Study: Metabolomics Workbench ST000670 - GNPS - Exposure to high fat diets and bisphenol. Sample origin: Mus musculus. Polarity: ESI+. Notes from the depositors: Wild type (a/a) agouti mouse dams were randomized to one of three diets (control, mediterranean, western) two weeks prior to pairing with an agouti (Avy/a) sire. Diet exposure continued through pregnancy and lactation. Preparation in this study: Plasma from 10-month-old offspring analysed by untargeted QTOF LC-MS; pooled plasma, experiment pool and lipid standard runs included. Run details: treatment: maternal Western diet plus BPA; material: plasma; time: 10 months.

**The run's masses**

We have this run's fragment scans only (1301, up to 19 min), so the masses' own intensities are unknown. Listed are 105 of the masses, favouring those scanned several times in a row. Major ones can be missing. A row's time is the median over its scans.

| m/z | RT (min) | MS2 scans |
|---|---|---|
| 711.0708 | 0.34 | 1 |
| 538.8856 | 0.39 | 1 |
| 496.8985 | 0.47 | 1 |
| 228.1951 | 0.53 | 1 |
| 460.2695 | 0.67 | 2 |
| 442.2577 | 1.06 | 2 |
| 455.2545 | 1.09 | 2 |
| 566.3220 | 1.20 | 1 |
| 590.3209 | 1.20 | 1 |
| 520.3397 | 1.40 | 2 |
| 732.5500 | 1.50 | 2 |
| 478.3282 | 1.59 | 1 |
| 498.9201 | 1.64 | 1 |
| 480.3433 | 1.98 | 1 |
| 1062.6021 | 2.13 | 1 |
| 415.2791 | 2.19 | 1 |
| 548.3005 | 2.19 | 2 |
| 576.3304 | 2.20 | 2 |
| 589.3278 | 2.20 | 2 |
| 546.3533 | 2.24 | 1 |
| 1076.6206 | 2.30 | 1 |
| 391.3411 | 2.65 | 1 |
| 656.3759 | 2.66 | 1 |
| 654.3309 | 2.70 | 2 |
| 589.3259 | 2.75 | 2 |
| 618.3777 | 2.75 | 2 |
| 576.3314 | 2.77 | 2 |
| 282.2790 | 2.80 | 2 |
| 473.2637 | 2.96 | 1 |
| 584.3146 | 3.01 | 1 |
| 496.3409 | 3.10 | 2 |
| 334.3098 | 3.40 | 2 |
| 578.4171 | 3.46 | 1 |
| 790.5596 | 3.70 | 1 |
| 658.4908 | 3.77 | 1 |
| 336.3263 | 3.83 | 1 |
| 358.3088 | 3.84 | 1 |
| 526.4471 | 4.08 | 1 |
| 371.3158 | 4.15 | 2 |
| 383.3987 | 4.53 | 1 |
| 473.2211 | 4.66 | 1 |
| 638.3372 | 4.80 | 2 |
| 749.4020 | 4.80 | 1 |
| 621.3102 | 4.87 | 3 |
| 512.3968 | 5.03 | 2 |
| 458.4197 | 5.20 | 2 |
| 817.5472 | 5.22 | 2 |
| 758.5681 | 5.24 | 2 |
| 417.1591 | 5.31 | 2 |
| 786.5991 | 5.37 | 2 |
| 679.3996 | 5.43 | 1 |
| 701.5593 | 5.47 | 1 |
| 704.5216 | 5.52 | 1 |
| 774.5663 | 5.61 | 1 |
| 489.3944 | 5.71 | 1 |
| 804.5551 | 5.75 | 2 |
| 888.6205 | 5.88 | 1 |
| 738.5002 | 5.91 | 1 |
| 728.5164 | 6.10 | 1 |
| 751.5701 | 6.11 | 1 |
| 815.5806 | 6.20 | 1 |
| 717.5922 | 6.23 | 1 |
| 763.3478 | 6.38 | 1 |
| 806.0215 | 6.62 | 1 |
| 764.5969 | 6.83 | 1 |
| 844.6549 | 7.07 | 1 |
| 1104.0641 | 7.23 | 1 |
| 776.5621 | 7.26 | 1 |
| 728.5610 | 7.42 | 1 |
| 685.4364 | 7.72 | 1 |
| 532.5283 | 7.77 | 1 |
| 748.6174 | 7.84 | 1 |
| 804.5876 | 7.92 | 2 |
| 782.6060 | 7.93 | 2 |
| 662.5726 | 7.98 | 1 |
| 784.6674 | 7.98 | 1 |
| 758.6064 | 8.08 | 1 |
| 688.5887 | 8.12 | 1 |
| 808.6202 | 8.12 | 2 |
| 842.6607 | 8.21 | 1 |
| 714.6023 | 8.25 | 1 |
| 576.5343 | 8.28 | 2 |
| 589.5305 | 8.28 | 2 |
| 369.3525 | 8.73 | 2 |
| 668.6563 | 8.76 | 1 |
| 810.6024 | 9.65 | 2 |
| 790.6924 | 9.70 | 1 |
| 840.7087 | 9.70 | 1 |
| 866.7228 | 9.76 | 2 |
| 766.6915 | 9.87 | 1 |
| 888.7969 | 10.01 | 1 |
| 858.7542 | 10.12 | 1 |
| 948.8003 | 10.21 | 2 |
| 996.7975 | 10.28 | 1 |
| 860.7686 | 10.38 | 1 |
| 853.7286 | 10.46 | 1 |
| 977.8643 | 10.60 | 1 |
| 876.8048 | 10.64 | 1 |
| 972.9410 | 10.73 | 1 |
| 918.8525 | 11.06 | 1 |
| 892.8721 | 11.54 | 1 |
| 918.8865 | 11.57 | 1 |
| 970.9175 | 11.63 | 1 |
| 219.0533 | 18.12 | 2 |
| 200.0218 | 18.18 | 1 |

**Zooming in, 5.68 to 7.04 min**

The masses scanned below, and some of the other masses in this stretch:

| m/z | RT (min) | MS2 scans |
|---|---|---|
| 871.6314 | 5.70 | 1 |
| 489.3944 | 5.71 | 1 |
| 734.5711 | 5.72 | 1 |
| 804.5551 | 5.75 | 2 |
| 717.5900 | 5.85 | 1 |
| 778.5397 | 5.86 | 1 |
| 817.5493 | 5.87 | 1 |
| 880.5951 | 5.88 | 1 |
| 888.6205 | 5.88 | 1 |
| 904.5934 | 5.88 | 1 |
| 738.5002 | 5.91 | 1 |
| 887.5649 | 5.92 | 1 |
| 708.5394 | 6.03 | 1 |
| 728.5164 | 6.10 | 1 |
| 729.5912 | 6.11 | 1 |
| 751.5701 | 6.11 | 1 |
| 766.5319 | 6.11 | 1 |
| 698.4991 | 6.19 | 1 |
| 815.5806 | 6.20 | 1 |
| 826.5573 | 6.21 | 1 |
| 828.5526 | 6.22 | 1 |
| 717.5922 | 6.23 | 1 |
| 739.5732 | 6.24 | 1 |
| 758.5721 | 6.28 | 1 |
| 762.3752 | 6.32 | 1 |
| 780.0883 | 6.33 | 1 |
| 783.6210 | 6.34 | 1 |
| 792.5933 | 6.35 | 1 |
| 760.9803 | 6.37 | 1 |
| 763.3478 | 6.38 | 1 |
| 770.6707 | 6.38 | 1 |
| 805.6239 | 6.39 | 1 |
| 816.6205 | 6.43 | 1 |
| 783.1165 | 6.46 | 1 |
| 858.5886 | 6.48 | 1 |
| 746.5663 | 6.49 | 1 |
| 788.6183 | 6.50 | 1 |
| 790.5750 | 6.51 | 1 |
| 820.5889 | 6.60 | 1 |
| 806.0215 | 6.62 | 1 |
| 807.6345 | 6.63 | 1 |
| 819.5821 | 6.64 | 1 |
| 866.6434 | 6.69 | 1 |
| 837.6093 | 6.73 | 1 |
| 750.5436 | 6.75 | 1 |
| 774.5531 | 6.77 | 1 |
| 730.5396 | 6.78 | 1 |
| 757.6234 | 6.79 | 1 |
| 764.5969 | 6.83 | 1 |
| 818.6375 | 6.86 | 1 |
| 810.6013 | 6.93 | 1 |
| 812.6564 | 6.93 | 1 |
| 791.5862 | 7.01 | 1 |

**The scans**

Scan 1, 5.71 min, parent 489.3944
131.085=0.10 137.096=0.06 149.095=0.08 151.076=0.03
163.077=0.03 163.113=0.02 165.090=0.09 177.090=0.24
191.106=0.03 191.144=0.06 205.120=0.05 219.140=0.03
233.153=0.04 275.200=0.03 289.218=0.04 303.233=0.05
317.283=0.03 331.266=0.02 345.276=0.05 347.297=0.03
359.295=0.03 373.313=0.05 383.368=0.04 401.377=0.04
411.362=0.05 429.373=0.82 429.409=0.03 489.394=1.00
Ion formula C31H53O4+; adduct and structure open. Estimated probability 0.98.
Peaks:
- 489.394 C31H53O4+ (precursor)
- 429.373 C29H49O2+ loss of C2H4O2
- 411.362 C29H47O+ loss of C2H6O3
- 401.377 C28H49O+ loss of C3H4O3
- 383.368 C28H47+
- 303.233 C20H31O2+
- 289.218 C19H29O2+
- 233.153 C15H21O2+
- 191.144 C13H19O+
- 177.090 C11H13O2+
- 137.096 C9H13O+
- 131.085 C10H11+

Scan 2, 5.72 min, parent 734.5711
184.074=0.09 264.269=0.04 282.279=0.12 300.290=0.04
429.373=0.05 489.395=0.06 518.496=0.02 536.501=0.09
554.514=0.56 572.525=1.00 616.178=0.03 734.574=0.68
Ion C40H80NO10+, likely [M+H]+ of C40H79NO10; structure open. Estimated probability 1.00.
Peaks:
- 734.574 C40H80NO10+ (precursor)
- 572.525 C34H70NO5+
- 554.514 C34H68NO4+
- 536.501 C34H66NO3+
- 300.290 C18H38NO2+
- 282.279 C18H36NO+

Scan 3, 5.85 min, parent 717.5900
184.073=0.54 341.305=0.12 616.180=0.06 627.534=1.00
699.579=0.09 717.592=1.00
Level 3: SM 35:1;O2 | C40H81N2O6P | [M+H]+.
Peaks:
- 717.592 C40H82N2O6P+ (precursor)
- 699.579 C40H80N2O5P+ loss of H2O
- 341.305 C21H41O3+
- 184.073 C5H15NO4P+

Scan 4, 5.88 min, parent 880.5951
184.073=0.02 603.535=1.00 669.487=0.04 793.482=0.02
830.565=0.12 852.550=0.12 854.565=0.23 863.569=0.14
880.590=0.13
PI 36:2, C45H83O13P, [M+NH4]+; phosphatidylinositol by its class-specific fragments. Sum composition; the individual chains are not resolved.
Peaks:
- 880.590 C45H87NO13P+ (precursor)
- 863.569 C45H84O13P+ loss of NH3
- 603.535 C39H71O4+

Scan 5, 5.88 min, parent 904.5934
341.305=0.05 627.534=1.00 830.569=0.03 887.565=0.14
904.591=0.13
Fragments are those of a phosphatidylinositol. Mass fits PI 38:4, C47H83O13P, as [M+NH4]+.
Peaks:
- 904.591 C47H87NO13P+ (precursor)
- 887.565 C47H84O13P+ loss of NH3
- 627.534 C41H71O4+
- 341.305 C21H41O3+

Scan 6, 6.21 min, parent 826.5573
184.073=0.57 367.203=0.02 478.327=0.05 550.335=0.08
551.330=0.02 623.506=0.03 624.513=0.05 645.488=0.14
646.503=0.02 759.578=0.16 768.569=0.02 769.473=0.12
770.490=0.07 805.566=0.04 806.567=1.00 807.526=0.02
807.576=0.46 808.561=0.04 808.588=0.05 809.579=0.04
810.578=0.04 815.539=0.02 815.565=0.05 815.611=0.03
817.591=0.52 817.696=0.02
Best ion formula, uncertain: C43H82NNaO10P+. This ion alone may not settle the call.

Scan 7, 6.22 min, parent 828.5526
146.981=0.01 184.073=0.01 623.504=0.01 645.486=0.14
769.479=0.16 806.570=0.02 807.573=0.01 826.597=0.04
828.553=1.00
Ion C46H80NNaO8P+, likely [M+Na]+ of C46H80NO8P; structure open. Estimated probability 0.90. Likely class: Glycerophospholipids.
Peaks:
- 828.553 C46H80NNaO8P+ (precursor)
- 769.479 C43H71NaO8P+ loss of C3H9N

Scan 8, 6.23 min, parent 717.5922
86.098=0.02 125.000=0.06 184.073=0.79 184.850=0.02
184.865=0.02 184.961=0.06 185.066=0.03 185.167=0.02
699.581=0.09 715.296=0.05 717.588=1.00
Lipid: SM 35:1;O2 (C40H81N2O6P, [M+H]+).
Peaks:
- 717.588 C40H82N2O6P+ (precursor)
- 699.581 C40H80N2O5P+ loss of H2O
- 184.073 C5H15NO4P+
- 125.000 C2H6O4P+

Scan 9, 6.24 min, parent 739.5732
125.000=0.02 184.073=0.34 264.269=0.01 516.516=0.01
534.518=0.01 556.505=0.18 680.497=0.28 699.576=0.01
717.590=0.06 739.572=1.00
Elutes with scan 8, and the two masses fit one molecule, C40H81N2O6P, as [M+H]+ there and [M+Na]+ here. The ion is then C40H81N2NaO6P+.
Peaks:
- 739.572 C40H81N2NaO6P+ (precursor)
- 680.497 C37H72NNaO6P+ loss of C3H9N

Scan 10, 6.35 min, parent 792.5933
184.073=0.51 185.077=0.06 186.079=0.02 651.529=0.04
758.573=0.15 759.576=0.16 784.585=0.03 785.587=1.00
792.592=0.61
[M+H]+ of PC O-38:6, C46H82NO7P (rule-based lipid annotation).
Peaks:
- 792.592 C46H83NO7P+ (precursor)
- 184.073 C5H15NO4P+

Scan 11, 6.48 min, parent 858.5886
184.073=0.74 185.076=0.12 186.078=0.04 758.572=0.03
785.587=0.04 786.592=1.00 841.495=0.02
Ion C46H85NO11P+, likely [M+H]+ of C46H84NO11P; structure open.

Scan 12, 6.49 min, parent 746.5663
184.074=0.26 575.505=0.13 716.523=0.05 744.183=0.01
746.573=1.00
Ion C41H81NO8P+, likely [M+H]+ of C41H80NO8P; structure open. Estimated probability 0.81.
Peaks:
- 746.573 C41H81NO8P+ (precursor)
- 716.523 C39H75NO8P+ loss of C2H6
- 575.505 C37H67O4+
- 184.074 C5H15NO4P+

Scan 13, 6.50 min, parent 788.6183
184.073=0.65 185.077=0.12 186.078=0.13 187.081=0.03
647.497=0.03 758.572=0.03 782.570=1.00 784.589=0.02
[M+H]+ of PC 36:1, C44H86NO8P (rule-based lipid annotation). Sum composition; the individual chains are not resolved.
Peaks:
- 184.073 C5H15NO4P+

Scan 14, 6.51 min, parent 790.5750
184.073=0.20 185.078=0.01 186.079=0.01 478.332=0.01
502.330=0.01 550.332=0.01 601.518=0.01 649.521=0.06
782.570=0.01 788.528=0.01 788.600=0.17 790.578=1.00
[M+H]+ of PC O-38:7, C46H80NO7P (rule-based lipid annotation).
Peaks:
- 790.578 C46H81NO7P+ (precursor)
- 502.330 C26H49NO6P+
- 184.073 C5H15NO4P+

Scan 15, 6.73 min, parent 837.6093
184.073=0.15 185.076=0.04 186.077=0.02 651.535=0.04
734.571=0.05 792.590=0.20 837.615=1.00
Ion C47H86N2O8P+, likely [M+NH4]+ of C47H82NO8P; structure open. Estimated probability 0.72.
Peaks:
- 837.615 C47H86N2O8P+ (precursor)
- 792.590 C46H83NO7P+ loss of CH3NO
- 184.073 C5H15NO4P+

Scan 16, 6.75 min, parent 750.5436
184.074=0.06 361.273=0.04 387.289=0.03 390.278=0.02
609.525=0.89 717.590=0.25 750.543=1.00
Ion formula C43H77NO7P+; adduct and structure open. Estimated probability 1.00.
Peaks:
- 750.543 C43H77NO7P+ (precursor)
- 609.525 C41H69O3+
- 361.273 C23H37O3+
- 184.074 C5H15NO4P+

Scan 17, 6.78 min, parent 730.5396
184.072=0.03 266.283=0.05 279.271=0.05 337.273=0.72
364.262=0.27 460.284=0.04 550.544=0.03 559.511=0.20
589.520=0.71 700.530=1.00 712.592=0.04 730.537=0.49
[M+H]+ of PE 35:2, C40H76NO8P (rule-based lipid annotation). Only the total of carbons and double bonds is known.
Peaks:
- 730.537 C40H77NO8P+ (precursor)
- 700.530 C39H75NO7P+ loss of CH2O
- 589.520 C38H69O4+
- 559.511 C37H67O3+
- 337.273 C21H37O3+
- 266.283 C18H36N+

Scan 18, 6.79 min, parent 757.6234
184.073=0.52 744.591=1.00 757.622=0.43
SM 38:2;O2, C43H85N2O6P, [M+H]+; sphingomyelin by its class-specific fragments.
Peaks:
- 757.622 C43H86N2O6P+ (precursor)
- 184.073 C5H15NO4P+

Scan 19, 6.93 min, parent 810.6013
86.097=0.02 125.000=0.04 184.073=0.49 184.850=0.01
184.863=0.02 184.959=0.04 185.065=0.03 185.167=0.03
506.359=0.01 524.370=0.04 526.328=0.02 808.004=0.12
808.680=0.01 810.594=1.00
PC 38:4, C46H84NO8P, [M+H]+; phosphatidylcholine by its class-specific fragments.
Peaks:
- 810.594 C46H85NO8P+ (precursor)
- 524.370 C26H55NO7P+
- 184.073 C5H15NO4P+
- 125.000 C2H6O4P+

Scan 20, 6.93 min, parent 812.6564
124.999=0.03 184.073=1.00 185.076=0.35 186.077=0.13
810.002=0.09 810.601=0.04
The ion is best explained as C47H91NO7P+.
Peaks:
- 184.073 C5H15NO4P+

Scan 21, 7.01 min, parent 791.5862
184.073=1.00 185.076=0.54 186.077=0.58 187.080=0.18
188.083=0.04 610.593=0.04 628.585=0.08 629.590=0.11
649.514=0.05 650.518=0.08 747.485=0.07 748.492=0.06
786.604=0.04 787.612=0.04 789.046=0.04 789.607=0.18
Best ion formula, uncertain: C42H84N2O9P+. Estimated probability 0.58.
Peaks:
- 649.514 C36H74O7P+
- 628.585 C38H78NO5+
- 186.077 C8H12NO4+
- 185.076 C4H13N2O6+
- 184.073 C5H15NO4P+

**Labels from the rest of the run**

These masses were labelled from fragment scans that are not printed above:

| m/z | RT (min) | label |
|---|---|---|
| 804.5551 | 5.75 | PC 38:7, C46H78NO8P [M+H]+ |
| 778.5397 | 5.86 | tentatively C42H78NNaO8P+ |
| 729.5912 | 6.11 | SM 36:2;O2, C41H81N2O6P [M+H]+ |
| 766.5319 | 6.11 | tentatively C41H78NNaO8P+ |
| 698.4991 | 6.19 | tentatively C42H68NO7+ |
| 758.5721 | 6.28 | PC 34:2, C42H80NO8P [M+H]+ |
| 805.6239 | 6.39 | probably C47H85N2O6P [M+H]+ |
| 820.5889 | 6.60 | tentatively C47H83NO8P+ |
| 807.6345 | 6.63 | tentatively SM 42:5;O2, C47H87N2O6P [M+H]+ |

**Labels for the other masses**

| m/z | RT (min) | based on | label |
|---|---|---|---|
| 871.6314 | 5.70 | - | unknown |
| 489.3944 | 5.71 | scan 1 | C31H53O4+ |
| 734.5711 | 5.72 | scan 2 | probably C40H79NO10 [M+H]+ |
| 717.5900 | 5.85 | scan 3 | SM 35:1;O2, C40H81N2O6P [M+H]+ |
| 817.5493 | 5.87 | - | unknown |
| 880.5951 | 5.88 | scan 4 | PI 36:2, C45H83O13P [M+NH4]+ |
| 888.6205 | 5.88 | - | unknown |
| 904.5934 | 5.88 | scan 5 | PI 38:4, C47H83O13P [M+NH4]+ |
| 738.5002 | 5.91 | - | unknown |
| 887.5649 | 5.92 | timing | probably [M+H]+ of the molecule that gives 904.5934 (PI 38:4) |
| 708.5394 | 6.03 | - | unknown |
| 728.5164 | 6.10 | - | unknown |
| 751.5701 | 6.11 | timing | probably [M+Na]+ of the molecule that gives 729.5912 (SM 36:2;O2) |
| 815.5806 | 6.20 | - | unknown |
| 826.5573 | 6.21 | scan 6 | tentatively C43H82NNaO10P+ |
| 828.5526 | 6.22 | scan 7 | probably C46H80NO8P [M+Na]+ |
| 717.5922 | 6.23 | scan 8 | SM 35:1;O2, C40H81N2O6P [M+H]+ |
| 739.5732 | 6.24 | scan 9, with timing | probably [M+Na]+ of the molecule that gives 717.5922 (SM 35:1;O2) |
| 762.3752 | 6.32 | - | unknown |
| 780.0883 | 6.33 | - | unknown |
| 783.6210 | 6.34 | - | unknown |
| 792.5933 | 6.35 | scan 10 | PC O-38:6, C46H82NO7P [M+H]+ |
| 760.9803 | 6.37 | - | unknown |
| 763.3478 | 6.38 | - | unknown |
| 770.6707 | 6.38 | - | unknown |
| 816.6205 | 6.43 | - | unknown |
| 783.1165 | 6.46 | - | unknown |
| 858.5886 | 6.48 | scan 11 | probably C46H84NO11P [M+H]+ |
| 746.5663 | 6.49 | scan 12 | probably C41H80NO8P [M+H]+ |
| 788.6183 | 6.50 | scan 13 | PC 36:1, C44H86NO8P [M+H]+ |
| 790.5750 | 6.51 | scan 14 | PC O-38:7, C46H80NO7P [M+H]+ |
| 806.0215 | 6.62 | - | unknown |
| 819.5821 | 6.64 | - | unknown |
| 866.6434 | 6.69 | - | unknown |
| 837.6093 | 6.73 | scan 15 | probably C47H82NO8P [M+NH4]+ |
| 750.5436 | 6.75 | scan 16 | C43H77NO7P+ |
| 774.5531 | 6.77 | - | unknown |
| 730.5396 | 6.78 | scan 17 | PE 35:2, C40H76NO8P [M+H]+ |
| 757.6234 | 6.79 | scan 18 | SM 38:2;O2, C43H85N2O6P [M+H]+ |
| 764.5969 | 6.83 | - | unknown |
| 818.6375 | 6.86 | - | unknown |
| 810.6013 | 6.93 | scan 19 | PC 38:4, C46H84NO8P [M+H]+ |
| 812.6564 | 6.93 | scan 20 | C47H91NO7P+ |
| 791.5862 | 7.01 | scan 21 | tentatively C42H84N2O9P+ |

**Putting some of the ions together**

- At 5.88 min, 2 masses probably come from one molecule, PI 38:4 (C47H83O13P): 904.5934 [M+NH4]+ and 887.5649 [M+H]+.
- At 6.11 min, 2 masses probably come from one molecule, SM 36:2;O2 (C41H81N2O6P): 729.5912 [M+H]+ and 751.5701 [M+Na]+.
- At 6.23 min, 2 masses probably come from one molecule, SM 35:1;O2 (C40H81N2O6P): 717.5922 [M+H]+ and 739.5732 [M+Na]+.